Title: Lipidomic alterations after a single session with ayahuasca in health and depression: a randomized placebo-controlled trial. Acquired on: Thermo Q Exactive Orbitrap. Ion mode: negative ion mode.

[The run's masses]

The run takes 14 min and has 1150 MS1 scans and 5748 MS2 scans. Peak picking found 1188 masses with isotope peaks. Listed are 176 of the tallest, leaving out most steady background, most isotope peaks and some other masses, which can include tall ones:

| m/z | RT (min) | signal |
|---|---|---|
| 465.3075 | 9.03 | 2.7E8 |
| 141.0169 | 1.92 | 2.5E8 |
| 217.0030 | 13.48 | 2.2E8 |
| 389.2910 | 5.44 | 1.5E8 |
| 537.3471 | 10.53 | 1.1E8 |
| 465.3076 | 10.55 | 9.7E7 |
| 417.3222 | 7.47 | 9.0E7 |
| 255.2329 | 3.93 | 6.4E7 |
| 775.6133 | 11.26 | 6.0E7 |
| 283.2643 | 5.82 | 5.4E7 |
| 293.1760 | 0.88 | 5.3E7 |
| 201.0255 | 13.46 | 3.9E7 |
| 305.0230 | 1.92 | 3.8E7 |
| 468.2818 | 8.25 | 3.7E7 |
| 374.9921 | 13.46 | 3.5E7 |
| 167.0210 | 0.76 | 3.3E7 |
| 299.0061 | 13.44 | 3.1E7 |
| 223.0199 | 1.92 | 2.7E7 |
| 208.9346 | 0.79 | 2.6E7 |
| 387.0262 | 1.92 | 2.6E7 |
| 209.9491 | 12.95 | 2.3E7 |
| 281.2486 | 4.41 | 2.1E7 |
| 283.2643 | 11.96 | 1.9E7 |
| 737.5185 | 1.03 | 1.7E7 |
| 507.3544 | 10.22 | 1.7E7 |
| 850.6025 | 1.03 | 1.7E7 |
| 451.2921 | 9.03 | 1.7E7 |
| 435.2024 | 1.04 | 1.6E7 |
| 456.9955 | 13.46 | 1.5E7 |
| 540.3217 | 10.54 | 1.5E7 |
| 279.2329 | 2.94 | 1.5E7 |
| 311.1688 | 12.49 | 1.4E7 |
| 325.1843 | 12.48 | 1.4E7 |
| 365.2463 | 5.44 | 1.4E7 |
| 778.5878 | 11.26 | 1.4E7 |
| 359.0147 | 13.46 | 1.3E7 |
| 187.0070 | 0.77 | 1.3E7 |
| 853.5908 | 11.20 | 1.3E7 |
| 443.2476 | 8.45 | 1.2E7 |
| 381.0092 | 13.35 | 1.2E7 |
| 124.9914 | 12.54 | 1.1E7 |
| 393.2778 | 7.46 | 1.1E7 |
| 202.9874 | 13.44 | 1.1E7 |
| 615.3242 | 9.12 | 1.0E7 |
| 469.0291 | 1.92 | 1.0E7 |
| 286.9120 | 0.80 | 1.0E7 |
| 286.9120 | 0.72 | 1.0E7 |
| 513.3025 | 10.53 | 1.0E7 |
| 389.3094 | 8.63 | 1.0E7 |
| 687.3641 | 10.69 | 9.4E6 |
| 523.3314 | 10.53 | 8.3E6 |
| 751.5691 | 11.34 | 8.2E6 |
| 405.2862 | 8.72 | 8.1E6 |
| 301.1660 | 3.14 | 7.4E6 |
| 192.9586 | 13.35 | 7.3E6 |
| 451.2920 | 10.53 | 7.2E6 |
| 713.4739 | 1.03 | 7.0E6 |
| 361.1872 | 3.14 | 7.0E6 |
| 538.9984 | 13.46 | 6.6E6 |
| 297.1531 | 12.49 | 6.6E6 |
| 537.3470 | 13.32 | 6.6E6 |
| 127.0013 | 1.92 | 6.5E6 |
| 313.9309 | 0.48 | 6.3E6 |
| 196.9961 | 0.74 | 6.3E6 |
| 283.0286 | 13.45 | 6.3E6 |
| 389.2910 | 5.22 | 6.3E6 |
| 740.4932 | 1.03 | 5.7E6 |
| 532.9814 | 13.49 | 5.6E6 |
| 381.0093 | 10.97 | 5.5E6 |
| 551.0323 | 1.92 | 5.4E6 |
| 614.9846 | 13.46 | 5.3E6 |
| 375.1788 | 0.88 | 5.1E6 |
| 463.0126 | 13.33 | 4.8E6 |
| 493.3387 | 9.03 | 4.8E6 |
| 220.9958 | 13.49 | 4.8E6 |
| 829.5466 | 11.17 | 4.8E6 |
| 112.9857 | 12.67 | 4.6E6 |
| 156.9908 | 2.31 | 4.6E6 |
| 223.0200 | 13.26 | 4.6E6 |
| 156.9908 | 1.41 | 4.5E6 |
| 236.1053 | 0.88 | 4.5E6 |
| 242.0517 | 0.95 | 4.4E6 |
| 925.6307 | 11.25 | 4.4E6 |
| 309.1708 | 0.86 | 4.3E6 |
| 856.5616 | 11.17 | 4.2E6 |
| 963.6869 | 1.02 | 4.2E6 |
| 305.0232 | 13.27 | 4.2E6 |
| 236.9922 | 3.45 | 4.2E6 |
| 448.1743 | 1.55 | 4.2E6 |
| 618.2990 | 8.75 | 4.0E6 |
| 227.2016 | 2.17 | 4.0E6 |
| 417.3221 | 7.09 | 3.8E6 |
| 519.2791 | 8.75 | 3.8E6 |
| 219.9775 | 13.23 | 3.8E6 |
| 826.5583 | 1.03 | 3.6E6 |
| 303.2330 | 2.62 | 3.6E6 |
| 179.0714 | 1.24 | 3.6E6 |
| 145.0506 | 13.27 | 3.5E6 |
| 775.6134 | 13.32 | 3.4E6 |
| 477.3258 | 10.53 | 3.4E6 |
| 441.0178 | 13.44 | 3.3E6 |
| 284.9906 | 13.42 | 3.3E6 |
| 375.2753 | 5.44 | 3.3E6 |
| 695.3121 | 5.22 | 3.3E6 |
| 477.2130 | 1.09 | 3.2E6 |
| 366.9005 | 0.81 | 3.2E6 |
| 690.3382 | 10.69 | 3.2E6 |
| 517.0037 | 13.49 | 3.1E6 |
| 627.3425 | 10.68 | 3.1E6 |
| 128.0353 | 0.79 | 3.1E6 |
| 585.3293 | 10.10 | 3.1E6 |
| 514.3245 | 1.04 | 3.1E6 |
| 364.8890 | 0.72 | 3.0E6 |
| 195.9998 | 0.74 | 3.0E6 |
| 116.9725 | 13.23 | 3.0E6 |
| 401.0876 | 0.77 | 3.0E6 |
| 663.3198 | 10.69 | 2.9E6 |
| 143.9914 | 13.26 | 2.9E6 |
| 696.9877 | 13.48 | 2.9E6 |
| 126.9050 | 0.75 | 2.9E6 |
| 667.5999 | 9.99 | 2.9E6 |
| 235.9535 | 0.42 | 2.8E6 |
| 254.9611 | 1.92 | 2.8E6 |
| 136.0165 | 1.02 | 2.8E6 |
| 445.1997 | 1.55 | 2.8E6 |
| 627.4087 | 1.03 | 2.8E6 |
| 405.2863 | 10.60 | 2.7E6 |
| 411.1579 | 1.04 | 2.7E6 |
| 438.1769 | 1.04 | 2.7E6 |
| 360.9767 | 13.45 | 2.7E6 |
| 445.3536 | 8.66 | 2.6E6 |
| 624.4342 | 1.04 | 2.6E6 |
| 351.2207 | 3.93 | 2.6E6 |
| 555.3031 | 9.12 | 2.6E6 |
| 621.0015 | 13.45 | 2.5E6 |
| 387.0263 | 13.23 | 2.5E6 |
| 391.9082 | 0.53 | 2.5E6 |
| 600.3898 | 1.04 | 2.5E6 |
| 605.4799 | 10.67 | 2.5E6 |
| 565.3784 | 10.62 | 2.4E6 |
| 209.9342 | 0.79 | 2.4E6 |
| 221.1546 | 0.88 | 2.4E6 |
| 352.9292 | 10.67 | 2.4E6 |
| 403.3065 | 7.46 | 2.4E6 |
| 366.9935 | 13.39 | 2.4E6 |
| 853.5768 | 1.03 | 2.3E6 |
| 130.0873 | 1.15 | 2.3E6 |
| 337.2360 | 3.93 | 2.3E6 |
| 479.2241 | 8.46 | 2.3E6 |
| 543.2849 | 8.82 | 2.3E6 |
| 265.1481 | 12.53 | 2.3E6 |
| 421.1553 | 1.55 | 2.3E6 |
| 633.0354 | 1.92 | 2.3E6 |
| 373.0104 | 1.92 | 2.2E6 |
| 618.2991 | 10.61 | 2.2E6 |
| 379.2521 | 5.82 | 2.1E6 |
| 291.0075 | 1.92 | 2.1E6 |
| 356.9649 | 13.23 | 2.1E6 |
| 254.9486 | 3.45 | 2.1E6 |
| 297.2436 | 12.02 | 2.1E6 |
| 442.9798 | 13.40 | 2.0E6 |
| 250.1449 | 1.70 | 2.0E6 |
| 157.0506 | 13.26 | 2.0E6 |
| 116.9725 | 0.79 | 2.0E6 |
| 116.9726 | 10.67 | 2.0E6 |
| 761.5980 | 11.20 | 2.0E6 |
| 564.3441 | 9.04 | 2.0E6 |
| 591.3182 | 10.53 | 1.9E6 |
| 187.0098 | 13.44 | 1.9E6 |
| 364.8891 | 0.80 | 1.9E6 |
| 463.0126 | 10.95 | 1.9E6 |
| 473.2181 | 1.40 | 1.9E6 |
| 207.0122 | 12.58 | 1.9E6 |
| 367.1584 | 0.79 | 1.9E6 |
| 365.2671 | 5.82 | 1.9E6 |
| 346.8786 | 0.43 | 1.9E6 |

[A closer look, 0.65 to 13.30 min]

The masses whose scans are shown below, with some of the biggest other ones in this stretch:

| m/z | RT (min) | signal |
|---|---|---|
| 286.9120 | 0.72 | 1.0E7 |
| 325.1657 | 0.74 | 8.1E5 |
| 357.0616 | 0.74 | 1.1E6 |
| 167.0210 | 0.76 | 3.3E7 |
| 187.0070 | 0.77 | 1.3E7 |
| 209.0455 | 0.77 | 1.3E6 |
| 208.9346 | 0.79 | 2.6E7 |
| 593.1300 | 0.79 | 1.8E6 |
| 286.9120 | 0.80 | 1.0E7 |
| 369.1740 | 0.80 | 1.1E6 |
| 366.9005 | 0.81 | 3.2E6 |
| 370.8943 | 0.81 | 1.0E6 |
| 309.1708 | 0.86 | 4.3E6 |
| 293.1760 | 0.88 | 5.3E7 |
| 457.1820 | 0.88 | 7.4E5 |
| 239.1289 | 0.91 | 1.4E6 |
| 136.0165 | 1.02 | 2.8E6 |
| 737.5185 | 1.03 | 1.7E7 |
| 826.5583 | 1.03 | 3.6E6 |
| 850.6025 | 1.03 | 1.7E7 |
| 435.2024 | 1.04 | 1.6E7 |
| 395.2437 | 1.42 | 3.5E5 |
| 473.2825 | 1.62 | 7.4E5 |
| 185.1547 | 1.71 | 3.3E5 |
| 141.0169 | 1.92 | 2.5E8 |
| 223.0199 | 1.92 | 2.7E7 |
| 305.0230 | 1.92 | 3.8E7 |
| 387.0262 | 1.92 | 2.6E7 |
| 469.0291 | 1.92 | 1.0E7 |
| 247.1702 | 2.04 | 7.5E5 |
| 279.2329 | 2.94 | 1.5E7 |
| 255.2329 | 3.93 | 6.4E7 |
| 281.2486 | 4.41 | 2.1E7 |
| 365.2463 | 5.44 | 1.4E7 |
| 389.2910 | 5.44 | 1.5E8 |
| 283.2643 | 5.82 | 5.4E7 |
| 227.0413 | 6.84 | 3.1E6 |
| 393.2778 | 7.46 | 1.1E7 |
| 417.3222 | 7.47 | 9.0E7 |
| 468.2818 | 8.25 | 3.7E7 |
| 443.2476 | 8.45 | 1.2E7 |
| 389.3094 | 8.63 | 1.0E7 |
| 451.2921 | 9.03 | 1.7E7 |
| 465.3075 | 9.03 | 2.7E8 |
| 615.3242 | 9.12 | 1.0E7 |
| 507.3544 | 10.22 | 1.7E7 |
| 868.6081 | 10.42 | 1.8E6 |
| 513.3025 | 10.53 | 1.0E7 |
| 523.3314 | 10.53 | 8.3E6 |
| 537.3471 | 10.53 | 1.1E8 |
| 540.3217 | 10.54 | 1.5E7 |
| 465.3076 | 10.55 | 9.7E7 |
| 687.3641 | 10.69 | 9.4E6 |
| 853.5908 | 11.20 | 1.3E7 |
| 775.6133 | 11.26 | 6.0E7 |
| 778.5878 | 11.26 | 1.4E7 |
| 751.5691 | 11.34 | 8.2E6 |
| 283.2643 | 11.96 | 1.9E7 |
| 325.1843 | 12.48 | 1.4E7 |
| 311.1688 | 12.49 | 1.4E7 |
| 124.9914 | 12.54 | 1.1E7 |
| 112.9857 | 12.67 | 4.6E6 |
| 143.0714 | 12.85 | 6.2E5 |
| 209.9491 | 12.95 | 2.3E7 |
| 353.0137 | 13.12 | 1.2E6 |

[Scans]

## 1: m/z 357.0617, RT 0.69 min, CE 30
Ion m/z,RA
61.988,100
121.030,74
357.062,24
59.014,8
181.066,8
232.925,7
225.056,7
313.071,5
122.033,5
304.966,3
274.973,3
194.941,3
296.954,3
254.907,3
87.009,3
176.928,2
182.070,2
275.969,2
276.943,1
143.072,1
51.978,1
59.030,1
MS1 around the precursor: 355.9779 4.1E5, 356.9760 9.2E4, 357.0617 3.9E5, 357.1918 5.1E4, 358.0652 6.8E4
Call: Tentative composition C18H13O8-. Much of the strong signal is not assigned to this ion.

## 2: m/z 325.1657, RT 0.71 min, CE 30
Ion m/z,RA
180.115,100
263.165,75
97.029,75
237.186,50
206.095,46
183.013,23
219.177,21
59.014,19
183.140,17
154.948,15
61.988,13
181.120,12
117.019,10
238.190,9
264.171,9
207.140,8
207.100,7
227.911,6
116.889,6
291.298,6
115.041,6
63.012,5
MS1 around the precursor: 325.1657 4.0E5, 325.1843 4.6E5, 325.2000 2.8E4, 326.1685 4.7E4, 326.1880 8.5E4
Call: Tentative formulas, best first: C17H25O6- 0.89. Assuming C17H25O6-: fragments: 263.165 C16H23O3-, 237.186 C15H25O2-, 183.140 C11H19O2-, 117.019 C4H5O4-, 115.041 C5H7O3-, 97.029 C5H5O2-, 59.014 C2H3O2-. The spectrum may be mixed.

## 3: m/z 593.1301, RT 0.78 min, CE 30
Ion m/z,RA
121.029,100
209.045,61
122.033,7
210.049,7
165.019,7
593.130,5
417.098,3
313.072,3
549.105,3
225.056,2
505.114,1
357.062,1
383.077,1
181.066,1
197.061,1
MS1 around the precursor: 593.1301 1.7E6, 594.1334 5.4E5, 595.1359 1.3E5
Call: C30H25O13-; most likely C30H26O13 as [M-H]-. No structure assigned.
Fragment ions: 593.130 precursor; 209.045 C10H9O5-; 165.019 C8H5O4-; 121.029 C7H5O2-
Ranked candidates for C30H26O13 [M-H]-: 29% O=C(O)c1ccc(C(=O)OCCOC(=O)c2ccc(C(=O)OCCOC(=O)c3ccc(C(=O)OCCO)cc3)cc2)cc1; 71% something else

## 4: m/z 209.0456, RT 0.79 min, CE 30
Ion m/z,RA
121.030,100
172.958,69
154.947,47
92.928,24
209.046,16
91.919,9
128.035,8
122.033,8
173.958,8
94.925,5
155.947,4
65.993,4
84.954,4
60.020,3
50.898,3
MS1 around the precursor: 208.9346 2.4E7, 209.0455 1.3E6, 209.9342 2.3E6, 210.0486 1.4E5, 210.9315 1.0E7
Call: Comes out with scan 3, which has this ion among its fragments, so it may be a piece broken off in the ion source. From this scan alone: C10H9O5-; most likely C10H10O5 as [M-H]-. No structure assigned. Much of the strong signal is not assigned to this ion. The spectrum may be mixed.

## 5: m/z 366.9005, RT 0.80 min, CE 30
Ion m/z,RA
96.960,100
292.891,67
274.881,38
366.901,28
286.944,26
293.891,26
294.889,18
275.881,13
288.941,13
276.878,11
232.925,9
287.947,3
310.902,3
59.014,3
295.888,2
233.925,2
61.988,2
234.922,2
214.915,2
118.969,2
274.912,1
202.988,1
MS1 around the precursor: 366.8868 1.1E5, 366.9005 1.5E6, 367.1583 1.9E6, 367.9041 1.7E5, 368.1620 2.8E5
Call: Likely inorganic or metal-containing ion. The spectrum may be mixed.

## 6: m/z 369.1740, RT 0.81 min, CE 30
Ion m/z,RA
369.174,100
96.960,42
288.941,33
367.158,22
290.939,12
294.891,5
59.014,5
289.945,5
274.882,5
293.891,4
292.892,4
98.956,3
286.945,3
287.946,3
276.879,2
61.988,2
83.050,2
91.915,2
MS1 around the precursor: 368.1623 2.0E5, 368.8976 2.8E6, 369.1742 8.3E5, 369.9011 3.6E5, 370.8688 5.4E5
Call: C19H29O5S-; most likely C19H30O5S as [M-H]-. No structure assigned. The spectrum may be mixed.

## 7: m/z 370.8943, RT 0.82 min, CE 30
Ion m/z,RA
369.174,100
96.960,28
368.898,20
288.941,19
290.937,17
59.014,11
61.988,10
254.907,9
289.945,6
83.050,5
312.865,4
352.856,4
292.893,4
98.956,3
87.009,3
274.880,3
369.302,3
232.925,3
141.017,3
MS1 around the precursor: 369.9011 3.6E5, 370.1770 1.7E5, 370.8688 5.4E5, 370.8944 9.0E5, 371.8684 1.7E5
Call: Precursor loses SO3 to 290.937. Small ions: 59.014 C2H3O2-.

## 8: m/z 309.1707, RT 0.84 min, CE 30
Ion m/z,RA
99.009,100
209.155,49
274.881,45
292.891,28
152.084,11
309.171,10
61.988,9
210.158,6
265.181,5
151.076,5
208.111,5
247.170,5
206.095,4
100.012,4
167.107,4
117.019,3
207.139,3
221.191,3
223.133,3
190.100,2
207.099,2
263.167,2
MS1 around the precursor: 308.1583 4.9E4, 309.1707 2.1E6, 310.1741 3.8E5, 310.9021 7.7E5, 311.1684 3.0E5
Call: Ion formula C17H25O5-; adduct and structure open.
Fragment ions: 309.171 precursor; 265.181 C16H25O3- loss of CO2; 247.170 C16H23O2- loss of CH2O3; 209.155 C13H21O2- loss of C4H4O3; 152.084 C9H12O2-•; 151.076 C9H11O2- loss of C8H14O3; 99.009 C4H3O3-

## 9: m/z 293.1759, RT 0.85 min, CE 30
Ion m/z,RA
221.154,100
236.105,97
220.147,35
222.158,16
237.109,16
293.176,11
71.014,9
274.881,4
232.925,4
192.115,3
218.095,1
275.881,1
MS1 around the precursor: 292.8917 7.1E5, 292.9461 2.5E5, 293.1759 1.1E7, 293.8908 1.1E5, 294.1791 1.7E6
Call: Ion formula C17H25O4-; adduct and structure open.
Fragment ions: 293.176 precursor; 236.105 C13H16O4-•; 221.154 C14H21O2- loss of C3H4O2; 220.147 C14H20O2-•; 71.014 C3H3O2-

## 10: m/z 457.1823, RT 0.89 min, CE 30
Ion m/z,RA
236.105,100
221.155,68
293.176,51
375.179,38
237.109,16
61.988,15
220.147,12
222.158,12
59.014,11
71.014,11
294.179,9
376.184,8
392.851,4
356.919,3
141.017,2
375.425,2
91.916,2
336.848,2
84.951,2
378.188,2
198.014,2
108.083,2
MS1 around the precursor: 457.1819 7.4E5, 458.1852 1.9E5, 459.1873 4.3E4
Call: Small ions: 71.014 C3H3O2-, 59.014 C2H3O2-. Tentative formulas, best first: C20H29N2O10- 0.33.

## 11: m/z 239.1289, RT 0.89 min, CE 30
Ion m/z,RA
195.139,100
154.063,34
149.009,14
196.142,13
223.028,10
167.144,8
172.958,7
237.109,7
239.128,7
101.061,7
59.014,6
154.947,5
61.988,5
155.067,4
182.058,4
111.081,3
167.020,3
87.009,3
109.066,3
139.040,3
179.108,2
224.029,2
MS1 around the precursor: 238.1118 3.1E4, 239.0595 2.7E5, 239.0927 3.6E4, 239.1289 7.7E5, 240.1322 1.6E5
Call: C13H19O4-; most likely C13H20O4 as [M-H]-. No structure assigned.
Fragment ions: 239.128 precursor; 195.139 C12H19O2- loss of CO2; 167.144 C11H19O- loss of C2O3; 154.063 C8H10O3-•; 101.061 C5H9O2- loss of C8H10O2; 59.014 C2H3O2- loss of C11H16O2

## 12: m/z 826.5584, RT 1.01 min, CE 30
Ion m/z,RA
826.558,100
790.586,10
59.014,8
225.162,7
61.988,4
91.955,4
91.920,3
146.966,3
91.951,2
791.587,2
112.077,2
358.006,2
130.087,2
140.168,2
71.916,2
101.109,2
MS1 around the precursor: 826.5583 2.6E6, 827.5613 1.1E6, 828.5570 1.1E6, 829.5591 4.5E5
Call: Small ions: 130.087 C6H12NO2-, 112.077 C6H10NO-, 101.109 C5H13N2-, 59.014 C2H3O2-.

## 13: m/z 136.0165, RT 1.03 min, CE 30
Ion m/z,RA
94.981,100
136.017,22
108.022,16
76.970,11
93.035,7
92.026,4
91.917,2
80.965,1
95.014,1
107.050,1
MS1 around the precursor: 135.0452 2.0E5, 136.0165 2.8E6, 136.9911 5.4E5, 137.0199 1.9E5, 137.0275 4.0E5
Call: Precursor loses CO to 108.022.

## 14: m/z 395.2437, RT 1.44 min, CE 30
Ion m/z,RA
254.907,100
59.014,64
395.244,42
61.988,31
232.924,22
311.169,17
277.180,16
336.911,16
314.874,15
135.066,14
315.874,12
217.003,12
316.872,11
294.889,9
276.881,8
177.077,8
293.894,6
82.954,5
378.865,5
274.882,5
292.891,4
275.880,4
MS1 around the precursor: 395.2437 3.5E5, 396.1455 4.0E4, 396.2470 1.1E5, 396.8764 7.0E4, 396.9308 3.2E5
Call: Tentative composition C22H35O6-. Much of the strong signal is not assigned to this ion.

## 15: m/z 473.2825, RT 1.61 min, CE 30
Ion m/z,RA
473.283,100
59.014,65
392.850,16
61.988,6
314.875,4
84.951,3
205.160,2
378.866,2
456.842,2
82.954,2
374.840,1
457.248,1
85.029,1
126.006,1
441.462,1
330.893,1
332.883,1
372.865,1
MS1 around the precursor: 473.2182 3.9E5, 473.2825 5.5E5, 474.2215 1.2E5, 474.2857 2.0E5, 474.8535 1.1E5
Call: Tentative composition C28H42O4P-. This spectrum alone may not be enough to confirm it.

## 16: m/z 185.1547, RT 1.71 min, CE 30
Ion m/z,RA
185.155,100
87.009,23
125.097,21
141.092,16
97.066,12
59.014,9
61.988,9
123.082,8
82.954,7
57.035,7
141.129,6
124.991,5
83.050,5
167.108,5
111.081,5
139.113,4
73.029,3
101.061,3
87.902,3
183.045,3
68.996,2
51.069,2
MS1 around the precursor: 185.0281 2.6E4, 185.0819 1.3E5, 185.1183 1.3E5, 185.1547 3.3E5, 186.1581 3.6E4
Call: Ion formula C11H21O2-; adduct and structure open.
Fragment ions: 185.155 precursor; 141.129 C9H17O- loss of C2H4O; 141.092 C8H13O2- loss of C3H8; 139.113 C9H15O- loss of C2H6O; 125.097 C8H13O- loss of C3H8O; 123.082 C8H11O-; 111.081 C7H11O- loss of C4H10O; 101.061 C5H9O2- loss of C6H12; 97.066 C6H9O- loss of C5H12O; 83.050 C5H7O- loss of C6H14O; 73.029 C3H5O2- loss of C8H16; 59.014 C2H3O2- loss of C9H18; 57.035 C3H5O- loss of C8H16O

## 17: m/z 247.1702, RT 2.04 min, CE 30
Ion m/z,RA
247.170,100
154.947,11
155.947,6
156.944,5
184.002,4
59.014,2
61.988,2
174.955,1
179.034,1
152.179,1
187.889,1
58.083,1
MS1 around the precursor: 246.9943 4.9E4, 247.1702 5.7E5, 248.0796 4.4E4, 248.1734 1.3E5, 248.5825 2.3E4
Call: Tentative composition C16H23O2-.

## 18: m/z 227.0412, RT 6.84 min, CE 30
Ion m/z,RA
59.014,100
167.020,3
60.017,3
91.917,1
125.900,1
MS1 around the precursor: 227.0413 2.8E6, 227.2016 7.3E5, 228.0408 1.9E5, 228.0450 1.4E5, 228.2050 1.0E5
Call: Small ions: 59.014 C2H3O2-. Tentative formulas, best first: C6H11O9- 0.70. The first would be C6H12O9 as [M-H]-.

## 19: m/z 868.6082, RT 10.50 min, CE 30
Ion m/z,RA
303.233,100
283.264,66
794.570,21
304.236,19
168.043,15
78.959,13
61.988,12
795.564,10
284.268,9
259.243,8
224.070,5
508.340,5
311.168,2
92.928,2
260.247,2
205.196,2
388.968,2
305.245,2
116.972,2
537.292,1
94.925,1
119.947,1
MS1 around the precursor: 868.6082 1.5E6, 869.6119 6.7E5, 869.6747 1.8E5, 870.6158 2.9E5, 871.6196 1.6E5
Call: The fragments point to phosphatidylcholine: PC 18:0_20:4, C46H84NO8P, [M+CH3COO]-.
Fragment ions: 794.570 C45H81NO8P- loss of C3H6O2; 508.340 C25H51NO7P-; 303.233 C20H31O2-; 283.264 C18H35O2-; 259.243 C19H31-; 224.070 C7H15NO5P-; 168.043 C4H11NO4P-; 78.959 O3P-

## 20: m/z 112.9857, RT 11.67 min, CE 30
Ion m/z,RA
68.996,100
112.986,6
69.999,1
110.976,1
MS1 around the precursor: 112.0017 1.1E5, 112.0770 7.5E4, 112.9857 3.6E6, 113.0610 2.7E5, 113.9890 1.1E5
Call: C2F3O2-; most likely C2HF3O2 as [M-H]-. No structure assigned. Likely class: Carboxylic acids and derivatives.
Fragment ions: 112.986 precursor; 68.996 CF3- loss of CO2
Ranked candidates for C2HF3O2 [M-H]-: 49% Trifluoroacetic acid, O=C(O)C(F)(F)F; 10% 2,2-difluoro-2-hydroxyacetyl fluoride, O=C(F)C(O)(F)F; 5% difluoromethyl carbonofluoridate, O=C(F)OC(F)F; 36% something else

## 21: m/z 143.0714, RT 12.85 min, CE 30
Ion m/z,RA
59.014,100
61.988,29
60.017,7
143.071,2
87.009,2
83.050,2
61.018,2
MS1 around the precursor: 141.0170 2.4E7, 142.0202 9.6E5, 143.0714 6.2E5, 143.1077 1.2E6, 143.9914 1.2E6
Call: Ion formula C7H11O3-; adduct and structure open.
Fragment ions: 143.071 precursor; 59.014 C2H3O2- loss of C5H8O

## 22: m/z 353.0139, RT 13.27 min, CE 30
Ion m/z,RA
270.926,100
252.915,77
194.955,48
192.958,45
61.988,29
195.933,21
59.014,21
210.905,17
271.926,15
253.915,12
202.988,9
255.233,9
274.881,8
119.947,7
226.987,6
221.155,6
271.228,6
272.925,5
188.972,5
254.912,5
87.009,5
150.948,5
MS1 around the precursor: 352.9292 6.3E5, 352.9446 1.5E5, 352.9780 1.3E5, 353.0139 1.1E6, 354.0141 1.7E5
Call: Small ions: 87.009 C3H3O3-, 59.014 C2H3O2-.

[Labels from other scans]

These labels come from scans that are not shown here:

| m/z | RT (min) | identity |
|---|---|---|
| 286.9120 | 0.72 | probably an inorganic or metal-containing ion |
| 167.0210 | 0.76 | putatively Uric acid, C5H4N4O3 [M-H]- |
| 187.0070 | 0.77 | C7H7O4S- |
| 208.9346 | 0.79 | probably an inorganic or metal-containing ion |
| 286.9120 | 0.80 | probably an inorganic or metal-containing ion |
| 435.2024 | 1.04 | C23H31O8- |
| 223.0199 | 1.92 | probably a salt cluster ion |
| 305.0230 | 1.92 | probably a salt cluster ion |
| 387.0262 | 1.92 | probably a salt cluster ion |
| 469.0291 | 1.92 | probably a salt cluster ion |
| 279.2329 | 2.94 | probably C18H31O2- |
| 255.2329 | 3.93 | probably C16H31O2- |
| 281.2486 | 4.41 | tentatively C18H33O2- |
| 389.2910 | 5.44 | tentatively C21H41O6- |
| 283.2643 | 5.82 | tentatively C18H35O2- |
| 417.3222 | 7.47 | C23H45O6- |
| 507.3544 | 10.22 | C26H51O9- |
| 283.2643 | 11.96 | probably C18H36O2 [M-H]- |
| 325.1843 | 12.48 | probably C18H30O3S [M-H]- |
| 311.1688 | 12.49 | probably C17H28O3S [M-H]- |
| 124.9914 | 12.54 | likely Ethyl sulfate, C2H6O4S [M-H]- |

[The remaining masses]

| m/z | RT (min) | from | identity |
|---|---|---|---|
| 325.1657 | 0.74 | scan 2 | unknown |
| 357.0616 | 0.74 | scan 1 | tentatively C18H13O8- (the spectrum may be mixed) |
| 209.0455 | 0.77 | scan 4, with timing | C10H9O5-, probably an in-source fragment of the molecule that gives 593.1300 (C30H26O13) |
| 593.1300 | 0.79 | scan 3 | probably C30H26O13 [M-H]- |
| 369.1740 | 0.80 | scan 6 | probably C19H30O5S [M-H]- (the spectrum may be mixed) |
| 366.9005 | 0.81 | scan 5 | probably an inorganic or metal-containing ion |
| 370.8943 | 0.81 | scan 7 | unknown |
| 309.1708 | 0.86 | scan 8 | C17H25O5- |
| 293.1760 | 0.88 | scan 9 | C17H25O4- |
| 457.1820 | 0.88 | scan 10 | unknown |
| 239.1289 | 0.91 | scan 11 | probably C13H20O4 [M-H]- |
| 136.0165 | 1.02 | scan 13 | unknown |
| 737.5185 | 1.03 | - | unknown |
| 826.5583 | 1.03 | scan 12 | unknown |
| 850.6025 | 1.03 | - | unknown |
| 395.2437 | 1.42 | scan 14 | tentatively C22H35O6- (the spectrum may be mixed) |
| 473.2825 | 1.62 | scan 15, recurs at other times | tentatively C28H42O4P- (perhaps background, or a peak's tail) |
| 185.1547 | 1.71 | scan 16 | C11H21O2- |
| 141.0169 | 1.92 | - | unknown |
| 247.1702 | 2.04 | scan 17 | tentatively C16H23O2- |
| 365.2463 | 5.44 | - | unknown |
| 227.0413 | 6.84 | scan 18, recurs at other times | unknown (perhaps background, or a peak's tail) |
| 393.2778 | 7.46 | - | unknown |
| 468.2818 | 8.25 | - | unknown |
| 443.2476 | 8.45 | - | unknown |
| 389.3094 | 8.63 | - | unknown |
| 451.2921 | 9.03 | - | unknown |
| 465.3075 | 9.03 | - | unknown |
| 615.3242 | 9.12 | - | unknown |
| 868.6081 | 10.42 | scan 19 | PC 18:0_20:4, C46H84NO8P [M+CH3COO]- |
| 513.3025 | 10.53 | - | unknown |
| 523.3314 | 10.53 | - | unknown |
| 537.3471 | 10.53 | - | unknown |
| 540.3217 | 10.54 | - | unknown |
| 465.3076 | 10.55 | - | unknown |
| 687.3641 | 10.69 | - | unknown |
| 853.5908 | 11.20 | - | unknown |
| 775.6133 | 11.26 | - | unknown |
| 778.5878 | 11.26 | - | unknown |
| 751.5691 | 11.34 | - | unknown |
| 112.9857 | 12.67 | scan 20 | probably C2HF3O2 [M-H]- |
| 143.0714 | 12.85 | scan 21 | C7H11O3- |
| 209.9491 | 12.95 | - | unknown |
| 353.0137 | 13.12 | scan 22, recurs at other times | unknown (perhaps background, or a peak's tail) |

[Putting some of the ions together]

- At 0.79 min, 2 masses probably come from one molecule, C30H26O13: 593.1300 [M-H]- and 209.0455 fragment.